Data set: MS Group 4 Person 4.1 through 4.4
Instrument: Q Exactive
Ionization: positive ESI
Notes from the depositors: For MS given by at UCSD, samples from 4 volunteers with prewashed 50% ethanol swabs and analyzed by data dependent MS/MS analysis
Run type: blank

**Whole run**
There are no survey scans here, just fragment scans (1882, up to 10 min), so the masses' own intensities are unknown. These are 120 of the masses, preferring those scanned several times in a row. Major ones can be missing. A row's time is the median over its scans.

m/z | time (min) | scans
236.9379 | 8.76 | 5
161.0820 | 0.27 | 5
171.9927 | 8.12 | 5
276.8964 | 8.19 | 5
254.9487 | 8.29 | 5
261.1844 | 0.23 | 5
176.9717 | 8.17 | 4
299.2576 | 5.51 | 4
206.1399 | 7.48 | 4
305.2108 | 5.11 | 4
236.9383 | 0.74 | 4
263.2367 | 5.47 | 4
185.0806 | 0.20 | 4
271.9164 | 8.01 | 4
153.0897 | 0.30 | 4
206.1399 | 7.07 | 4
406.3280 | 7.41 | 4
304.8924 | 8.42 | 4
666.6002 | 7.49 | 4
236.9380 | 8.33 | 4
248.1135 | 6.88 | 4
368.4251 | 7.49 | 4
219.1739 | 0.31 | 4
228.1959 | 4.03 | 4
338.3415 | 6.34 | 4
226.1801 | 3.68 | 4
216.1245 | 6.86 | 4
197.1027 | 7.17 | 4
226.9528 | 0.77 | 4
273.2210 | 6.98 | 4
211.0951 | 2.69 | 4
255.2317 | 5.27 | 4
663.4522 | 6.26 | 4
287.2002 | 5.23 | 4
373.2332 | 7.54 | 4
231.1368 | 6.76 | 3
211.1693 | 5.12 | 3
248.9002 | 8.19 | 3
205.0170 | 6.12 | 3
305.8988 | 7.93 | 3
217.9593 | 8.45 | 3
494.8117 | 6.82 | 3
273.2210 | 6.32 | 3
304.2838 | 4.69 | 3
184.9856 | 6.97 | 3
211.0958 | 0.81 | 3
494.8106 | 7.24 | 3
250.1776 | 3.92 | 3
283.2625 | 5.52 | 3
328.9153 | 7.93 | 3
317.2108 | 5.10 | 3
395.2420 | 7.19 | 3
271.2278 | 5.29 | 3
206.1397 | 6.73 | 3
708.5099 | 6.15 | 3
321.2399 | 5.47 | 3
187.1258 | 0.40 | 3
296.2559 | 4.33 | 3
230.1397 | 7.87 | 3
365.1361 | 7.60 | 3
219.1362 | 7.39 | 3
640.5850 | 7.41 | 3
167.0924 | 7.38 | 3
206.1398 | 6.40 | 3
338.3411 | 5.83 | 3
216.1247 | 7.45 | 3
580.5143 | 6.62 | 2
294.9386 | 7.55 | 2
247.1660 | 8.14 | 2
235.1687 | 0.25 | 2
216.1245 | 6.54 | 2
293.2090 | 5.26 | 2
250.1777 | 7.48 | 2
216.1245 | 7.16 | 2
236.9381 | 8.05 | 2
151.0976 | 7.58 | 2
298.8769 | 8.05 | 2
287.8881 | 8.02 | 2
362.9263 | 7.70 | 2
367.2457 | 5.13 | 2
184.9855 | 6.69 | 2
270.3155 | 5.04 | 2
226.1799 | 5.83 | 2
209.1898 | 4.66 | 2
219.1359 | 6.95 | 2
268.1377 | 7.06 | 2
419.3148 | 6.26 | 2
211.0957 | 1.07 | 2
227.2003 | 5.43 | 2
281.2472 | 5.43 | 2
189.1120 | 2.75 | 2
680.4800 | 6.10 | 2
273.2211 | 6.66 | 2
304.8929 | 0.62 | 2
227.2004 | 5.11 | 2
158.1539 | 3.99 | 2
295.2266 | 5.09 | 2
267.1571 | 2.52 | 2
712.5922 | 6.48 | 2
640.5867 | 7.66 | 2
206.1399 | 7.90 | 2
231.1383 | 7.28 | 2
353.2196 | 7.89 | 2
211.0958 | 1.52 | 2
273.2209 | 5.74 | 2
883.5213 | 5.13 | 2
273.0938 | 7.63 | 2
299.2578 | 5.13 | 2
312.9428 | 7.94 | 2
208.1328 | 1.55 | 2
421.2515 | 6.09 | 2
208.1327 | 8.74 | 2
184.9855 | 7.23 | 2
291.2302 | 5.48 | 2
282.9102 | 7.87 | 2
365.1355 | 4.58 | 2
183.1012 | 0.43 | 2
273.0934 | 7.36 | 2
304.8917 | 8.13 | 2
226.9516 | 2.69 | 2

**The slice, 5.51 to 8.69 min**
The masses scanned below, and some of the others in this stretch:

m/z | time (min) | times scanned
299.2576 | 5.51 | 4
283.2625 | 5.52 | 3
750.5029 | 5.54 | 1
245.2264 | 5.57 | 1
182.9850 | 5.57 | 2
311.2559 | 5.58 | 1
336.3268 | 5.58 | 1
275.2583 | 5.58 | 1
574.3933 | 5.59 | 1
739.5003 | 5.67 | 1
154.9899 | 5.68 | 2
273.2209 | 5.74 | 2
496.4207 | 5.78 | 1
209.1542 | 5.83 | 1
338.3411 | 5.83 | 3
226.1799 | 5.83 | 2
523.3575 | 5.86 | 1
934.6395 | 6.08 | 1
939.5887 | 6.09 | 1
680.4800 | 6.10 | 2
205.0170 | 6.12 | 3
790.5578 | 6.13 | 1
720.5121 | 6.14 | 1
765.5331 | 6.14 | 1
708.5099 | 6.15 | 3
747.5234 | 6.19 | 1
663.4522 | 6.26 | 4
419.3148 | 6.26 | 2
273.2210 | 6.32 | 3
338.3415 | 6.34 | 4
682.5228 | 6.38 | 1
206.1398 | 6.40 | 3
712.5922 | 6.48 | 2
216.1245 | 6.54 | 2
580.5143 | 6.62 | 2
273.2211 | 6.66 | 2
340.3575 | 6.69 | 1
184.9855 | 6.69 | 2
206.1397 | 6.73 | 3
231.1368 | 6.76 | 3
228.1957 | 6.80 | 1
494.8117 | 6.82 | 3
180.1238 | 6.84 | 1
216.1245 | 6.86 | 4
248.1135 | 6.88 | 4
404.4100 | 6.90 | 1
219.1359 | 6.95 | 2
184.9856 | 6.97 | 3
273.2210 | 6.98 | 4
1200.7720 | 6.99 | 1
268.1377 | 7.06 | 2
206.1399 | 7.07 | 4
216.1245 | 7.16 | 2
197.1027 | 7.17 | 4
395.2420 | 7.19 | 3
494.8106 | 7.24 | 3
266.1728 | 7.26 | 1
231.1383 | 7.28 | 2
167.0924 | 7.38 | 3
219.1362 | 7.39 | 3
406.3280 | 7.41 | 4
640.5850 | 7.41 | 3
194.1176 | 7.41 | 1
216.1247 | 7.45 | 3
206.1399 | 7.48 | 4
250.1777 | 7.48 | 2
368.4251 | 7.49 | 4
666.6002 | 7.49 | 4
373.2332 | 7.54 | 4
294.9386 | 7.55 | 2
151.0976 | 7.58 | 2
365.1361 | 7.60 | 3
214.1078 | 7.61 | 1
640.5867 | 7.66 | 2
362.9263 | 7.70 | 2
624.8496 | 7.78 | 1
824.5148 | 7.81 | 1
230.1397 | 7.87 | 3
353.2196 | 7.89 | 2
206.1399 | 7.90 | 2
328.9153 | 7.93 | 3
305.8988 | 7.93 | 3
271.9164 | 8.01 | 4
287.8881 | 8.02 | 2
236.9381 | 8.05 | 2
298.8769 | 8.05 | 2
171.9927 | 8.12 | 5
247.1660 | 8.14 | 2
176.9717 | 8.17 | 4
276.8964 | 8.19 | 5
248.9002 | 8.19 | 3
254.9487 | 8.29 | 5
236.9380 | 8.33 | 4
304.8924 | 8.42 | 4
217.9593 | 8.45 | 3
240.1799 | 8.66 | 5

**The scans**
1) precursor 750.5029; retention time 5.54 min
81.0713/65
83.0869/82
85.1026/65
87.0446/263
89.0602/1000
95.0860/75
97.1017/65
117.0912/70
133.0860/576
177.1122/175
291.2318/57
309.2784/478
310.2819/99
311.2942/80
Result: Tentative composition C38H72NO13+.
Chance of each structure for C38H68O13 [M+NH4]+:
  CCCCCCCCCc1ccc(OCCOCCOCCOCCOCCOCCOCCOCCOCCOCCOCCC(=O)O)cc1: 49%
  other: 51%

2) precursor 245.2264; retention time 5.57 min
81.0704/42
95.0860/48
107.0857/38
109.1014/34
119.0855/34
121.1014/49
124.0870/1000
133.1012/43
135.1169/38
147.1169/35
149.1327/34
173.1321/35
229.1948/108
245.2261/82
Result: Composition C18H29+; not identified further. Much of the strong signal is not assigned to this ion.

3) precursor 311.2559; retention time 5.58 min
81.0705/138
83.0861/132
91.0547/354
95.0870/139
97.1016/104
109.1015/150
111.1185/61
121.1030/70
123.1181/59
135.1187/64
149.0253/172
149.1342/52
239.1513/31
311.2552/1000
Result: Tentative composition C17H36NaO3+.

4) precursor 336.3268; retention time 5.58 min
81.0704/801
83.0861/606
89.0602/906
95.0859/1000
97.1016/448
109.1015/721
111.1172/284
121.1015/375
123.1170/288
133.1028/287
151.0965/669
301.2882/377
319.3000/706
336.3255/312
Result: Tentative composition C22H42NO+.

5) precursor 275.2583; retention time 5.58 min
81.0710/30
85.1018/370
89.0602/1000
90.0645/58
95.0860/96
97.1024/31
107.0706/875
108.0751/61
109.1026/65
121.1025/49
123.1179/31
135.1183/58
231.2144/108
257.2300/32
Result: Assigned product ions: 121.1025 C9H13+, 107.0706 C4H11O3+, 95.0860 C7H11+, 85.1018 C6H13+. Likely 2-(2-dodecoxyethoxy)ethanol, CCCCCCCCCCCCOCCOCCO or a close isomer (C16H34O3, [M+H]+). Class: Organooxygen compounds.

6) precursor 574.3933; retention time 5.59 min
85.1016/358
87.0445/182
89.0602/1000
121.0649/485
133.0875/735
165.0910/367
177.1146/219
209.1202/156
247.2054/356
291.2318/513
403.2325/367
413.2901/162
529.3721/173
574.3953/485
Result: Tentative composition C30H56NO9+.

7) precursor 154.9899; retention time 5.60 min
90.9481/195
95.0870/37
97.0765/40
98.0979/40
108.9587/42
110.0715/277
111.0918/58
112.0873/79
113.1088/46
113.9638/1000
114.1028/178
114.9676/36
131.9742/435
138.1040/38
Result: Likely iron adduct ion: FeC4H7N2O+.

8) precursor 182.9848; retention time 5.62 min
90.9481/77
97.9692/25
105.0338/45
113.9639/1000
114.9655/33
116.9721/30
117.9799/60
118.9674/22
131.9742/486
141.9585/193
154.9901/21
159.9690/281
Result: Reads as inorganic or metal-containing ion.

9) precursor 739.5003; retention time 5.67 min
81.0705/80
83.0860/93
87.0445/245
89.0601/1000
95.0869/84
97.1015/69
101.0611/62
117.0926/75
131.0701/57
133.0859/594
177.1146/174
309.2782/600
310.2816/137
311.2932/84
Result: Small ions: 97.1015 C7H13+, 89.0601 C4H9O2+, 87.0445 C4H7O2+, 83.0860 C6H11+, 81.0705 C6H9+.

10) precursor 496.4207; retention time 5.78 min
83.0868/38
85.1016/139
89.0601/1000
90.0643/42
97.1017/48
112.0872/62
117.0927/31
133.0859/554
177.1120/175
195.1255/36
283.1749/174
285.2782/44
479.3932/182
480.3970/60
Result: Assigned product ions: 283.1749 C12H27O7+, 97.1017 C7H13+, 85.1016 C6H13+. [M+NH4]+ of C26H54O7; a weak lead is 3,6,9,12,15,18-Hexaoxadotriacontan-1-ol, CCCCCCCCCCCCCCOCCOCCOCCOCCOCCOCCO or something close to it.

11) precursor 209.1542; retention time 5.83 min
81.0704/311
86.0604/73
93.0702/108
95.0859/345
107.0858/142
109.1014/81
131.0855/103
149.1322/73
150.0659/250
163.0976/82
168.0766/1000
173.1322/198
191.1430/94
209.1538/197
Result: Fragment formulas: 95.0859 C7H11+, 81.0704 C6H9+. Composition C13H21O2+; not identified further.

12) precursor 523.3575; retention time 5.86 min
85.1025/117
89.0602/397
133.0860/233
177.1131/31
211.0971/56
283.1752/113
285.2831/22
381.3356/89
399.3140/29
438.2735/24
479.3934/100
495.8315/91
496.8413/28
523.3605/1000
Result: Elutes with scan 10, and together they fit one molecule, C26H54O7, as [M+NH4]+ there and [M+2Na-H]+ here. Going by this scan only: Tentative composition C28H52NaO7+.

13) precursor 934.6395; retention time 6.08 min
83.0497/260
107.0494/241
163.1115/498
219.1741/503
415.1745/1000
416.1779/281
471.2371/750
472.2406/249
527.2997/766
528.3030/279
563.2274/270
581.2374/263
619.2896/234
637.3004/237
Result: Tentative composition C56H88NO10+.

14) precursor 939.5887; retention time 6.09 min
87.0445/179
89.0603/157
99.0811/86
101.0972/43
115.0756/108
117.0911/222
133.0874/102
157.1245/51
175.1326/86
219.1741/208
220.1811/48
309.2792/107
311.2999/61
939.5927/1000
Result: Small ions: 117.0911 C6H13O2+, 115.0756 C6H11O2+, 99.0811 C6H11O+, 89.0603 C4H9O2+, 87.0445 C4H7O2+.

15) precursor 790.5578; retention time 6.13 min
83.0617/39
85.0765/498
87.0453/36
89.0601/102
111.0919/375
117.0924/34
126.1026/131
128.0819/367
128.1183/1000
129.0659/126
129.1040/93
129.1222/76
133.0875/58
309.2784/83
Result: Small ions: 128.1183 C6H14N3+, 128.0819 C5H10N3O+, 126.1026 C6H12N3+, 111.0919 C6H11N2+, 85.0765 C4H9N2+.

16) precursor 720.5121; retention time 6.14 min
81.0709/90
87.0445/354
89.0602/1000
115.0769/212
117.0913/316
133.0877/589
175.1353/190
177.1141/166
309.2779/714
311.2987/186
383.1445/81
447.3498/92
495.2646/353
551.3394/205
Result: Small ions: 117.0913 C6H13O2+, 89.0602 C4H9O2+, 87.0445 C4H7O2+.

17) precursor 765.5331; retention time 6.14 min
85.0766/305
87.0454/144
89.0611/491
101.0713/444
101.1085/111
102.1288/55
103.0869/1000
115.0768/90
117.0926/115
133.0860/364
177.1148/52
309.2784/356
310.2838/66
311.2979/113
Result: Composition C38H78NaO13+; not identified further. This ion alone may not settle the call. Much of the strong signal is not assigned to this ion.

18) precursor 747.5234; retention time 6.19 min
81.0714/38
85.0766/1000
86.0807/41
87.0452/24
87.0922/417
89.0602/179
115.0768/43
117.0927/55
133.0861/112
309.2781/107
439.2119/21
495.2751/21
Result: Tentative composition C38H76NaO12+. This ion alone may not settle the call. Much of the strong signal is not assigned to this ion.

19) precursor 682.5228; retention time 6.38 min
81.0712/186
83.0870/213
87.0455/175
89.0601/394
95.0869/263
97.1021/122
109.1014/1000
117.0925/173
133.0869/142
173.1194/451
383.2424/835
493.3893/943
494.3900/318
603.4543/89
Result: Small ions: 133.0869 C6H13O3+, 109.1014 C8H13+, 97.1021 C7H13+, 89.0601 C4H9O2+.

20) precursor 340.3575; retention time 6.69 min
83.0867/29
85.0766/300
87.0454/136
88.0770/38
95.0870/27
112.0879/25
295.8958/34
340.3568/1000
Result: Tentative composition C22H46NO+.

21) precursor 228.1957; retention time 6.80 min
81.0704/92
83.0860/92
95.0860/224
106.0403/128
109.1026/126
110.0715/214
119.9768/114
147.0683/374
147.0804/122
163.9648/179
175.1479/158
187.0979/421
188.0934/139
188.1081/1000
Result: Tentative composition C13H26NO2+. Much of the strong signal is not assigned to this ion.

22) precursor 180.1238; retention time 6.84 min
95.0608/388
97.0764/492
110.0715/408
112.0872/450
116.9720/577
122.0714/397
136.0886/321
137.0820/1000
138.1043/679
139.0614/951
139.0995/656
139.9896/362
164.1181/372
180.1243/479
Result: Composition C8H14N5+; not identified further.

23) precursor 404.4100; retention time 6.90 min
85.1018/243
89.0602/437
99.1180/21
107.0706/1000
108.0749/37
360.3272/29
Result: Likely formula C24H50O3 ([M+NH4]+, ion C24H54NO3+).
Chance of each structure for C24H50O3 [M+NH4]+:
  2-(2-icosoxyethoxy)ethanol, CCCCCCCCCCCCCCCCCCCCOCCOCCO: 43%
  1-[2-(2-decoxyethoxy)ethoxy]decane, CCCCCCCCCCOCCOCCOCCCCCCCCCC: 10%
  CC(C)CCCC(C)CCOCCOCCOCCC(C)CCCC(C)C: 3%
  other: 44%

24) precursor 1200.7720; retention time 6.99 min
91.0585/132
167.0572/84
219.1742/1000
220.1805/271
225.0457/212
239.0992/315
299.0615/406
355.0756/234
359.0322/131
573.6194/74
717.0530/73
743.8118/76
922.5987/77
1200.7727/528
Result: Likely Antioxidant 1010, CC(C)(C)c1cc(CCC(=O)OCC(COC(=O)CCc2cc(C(C)(C)C)c(O)c(C(C)(C)C)c2)(COC(=O)CCc2cc(C(C)(C)C)c(O)c(C(C)(C)C)c2)COC(=O)CCc2cc(C(C)(C)C)c(O)c(C(C)(C)C)c2)cc(C(C)(C)C)c1O (C73H108O12, [M+Na]+). The selected precursor is its M+1 isotope peak.

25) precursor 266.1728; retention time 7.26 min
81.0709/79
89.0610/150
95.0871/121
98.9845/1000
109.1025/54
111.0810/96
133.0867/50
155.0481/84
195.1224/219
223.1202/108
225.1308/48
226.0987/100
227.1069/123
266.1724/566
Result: Small ions: 133.0867 C6H13O3+, 111.0810 C7H11O+.

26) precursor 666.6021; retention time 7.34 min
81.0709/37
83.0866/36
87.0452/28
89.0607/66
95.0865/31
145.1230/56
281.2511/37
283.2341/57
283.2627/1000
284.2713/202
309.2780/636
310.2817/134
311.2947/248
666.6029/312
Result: Likely formula C41H80NO5 ([M]+, ion C41H80NO5+).

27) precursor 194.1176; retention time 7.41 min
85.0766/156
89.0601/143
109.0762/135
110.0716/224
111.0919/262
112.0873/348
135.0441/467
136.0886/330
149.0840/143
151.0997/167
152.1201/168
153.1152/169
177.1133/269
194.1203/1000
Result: Precursor loses C3H9N to 135.0441. Small ions: 89.0601 C4H9O2+, 85.0766 C4H9N2+.

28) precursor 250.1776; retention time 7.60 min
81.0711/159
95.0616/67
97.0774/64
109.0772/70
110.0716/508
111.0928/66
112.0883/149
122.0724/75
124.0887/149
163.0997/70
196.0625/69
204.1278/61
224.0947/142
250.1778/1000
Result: No annotation.

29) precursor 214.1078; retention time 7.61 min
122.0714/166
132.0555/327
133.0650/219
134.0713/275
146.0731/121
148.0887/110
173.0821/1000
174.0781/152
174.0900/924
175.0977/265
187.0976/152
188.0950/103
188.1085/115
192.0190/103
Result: Precursor loses HCN to 187.0976. Composition C11H12N5+; not identified further. This scan alone may not settle the call.

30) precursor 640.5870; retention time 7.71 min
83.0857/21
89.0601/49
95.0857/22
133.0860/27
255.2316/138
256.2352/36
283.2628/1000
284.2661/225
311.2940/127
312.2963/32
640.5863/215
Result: Tentative composition C39H78NO5+.

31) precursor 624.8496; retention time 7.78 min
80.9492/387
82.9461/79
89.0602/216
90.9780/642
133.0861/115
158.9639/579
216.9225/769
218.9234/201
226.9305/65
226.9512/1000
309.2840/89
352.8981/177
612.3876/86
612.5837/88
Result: Reads as inorganic or metal-containing ion.

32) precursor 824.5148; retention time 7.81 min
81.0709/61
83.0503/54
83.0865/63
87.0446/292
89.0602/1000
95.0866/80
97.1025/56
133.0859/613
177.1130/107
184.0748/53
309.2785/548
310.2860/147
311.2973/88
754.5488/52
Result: Small ions: 89.0602 C4H9O2+, 87.0446 C4H7O2+.

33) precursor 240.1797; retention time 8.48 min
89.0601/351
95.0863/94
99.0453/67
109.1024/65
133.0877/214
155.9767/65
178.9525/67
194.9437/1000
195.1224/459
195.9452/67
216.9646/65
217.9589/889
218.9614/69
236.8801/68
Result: Precursor loses C2H7N to 195.1224. Likely formula C10H22O5 ([M+NH4]+, ion C10H26NO5+). Much of the strong signal is not assigned to this ion.

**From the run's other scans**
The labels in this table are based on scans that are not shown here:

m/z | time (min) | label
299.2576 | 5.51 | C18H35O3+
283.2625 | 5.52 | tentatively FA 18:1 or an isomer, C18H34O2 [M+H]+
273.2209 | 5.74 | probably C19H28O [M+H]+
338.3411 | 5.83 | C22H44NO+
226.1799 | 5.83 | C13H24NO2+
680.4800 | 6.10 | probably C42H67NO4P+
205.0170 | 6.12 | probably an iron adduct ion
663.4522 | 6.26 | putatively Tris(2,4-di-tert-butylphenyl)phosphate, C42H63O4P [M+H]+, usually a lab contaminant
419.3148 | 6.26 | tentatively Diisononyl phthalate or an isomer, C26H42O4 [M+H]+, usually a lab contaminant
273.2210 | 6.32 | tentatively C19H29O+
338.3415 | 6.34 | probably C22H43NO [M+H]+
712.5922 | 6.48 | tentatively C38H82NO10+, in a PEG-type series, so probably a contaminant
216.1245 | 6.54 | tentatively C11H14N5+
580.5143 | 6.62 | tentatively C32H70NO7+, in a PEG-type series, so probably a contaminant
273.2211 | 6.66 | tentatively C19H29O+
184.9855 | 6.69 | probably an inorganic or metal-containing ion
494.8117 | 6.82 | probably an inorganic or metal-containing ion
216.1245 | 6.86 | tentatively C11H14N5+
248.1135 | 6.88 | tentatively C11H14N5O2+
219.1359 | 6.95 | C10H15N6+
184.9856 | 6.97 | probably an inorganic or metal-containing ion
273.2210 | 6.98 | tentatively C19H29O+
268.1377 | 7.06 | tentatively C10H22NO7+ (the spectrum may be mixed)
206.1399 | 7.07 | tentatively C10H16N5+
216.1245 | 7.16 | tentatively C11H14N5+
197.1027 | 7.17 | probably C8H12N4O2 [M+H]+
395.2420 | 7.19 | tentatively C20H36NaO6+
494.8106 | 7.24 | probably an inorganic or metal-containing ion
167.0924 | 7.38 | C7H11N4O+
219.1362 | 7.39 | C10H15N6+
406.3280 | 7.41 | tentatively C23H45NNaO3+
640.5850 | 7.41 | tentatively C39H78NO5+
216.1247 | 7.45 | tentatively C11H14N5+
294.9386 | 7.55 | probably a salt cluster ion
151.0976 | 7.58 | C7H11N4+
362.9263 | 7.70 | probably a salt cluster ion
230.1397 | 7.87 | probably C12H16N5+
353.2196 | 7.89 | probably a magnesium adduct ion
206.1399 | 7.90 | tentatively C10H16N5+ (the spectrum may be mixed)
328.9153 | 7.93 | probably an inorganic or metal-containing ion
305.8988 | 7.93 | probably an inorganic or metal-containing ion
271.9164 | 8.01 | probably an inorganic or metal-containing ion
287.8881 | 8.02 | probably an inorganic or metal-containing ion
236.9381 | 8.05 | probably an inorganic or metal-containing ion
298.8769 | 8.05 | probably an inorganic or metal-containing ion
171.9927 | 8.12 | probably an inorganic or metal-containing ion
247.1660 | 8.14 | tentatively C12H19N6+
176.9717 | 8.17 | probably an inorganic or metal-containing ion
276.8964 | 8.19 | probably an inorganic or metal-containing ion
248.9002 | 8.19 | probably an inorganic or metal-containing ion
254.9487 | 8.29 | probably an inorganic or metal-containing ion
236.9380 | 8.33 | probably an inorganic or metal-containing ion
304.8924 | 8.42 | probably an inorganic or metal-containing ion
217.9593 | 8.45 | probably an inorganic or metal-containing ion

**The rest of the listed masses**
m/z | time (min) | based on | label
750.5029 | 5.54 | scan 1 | tentatively C38H72NO13+
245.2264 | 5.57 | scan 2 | probably C18H29+ (the spectrum may be mixed)
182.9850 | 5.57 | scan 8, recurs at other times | probably an inorganic or metal-containing ion (perhaps background, or a peak's tail)
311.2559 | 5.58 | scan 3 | tentatively C17H36NaO3+
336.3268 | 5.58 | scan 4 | tentatively C22H42NO+
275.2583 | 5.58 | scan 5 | likely 2-(2-dodecoxyethoxy)ethanol or an isomer, C16H34O3 [M+H]+, usually a lab contaminant
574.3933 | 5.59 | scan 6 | tentatively C30H56NO9+
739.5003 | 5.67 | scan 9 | unlabelled
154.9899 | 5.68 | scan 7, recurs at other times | probably an iron adduct ion (perhaps background, or a peak's tail)
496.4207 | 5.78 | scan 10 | tentatively 3,6,9,12,15,18-Hexaoxadotriacontan-1-ol or an isomer, C26H54O7 [M+NH4]+, usually a lab contaminant
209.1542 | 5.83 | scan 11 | probably C13H21O2+
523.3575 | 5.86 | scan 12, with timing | tentatively C28H52NaO7+, though it may just be [M+2Na-H]+ of the molecule that gives 496.4207 (tentatively 3,6,9,12,15,18-Hexaoxadotriacontan-1-ol or an isomer), usually a lab contaminant
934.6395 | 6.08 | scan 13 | tentatively C56H88NO10+
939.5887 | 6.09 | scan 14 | unlabelled
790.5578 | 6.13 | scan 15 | unlabelled
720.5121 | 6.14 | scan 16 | unlabelled
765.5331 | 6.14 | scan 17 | probably C38H78NaO13+ (the spectrum may be mixed)
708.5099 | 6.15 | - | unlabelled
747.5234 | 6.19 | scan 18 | tentatively C38H76NaO12+ (the spectrum may be mixed)
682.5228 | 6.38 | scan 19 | unlabelled
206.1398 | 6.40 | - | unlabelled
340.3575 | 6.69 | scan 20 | tentatively C22H46NO+
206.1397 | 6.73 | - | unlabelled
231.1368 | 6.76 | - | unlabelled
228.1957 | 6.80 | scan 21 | tentatively C13H26NO2+ (the spectrum may be mixed)
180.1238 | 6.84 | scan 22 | probably C8H14N5+
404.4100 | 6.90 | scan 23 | probably C24H50O3 [M+NH4]+, in a PEG-type series, so probably a contaminant
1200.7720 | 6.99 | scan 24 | perhaps an isotope peak of C73H108NaO12+
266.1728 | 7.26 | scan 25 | unlabelled
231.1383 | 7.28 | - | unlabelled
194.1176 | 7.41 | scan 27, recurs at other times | unlabelled (perhaps background, or a peak's tail)
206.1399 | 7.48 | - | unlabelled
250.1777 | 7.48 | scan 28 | unlabelled
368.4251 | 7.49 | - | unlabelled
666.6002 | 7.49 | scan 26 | probably C41H80NO5 [M]+
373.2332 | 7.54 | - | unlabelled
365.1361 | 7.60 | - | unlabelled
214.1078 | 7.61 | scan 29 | probably C11H12N5+
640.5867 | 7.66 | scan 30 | tentatively C39H78NO5+
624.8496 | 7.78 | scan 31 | probably an inorganic or metal-containing ion
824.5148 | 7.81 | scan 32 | unlabelled
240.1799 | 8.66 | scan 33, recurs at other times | probably C10H22O5 [M+NH4]+ (the spectrum may be mixed) (perhaps background, or a peak's tail)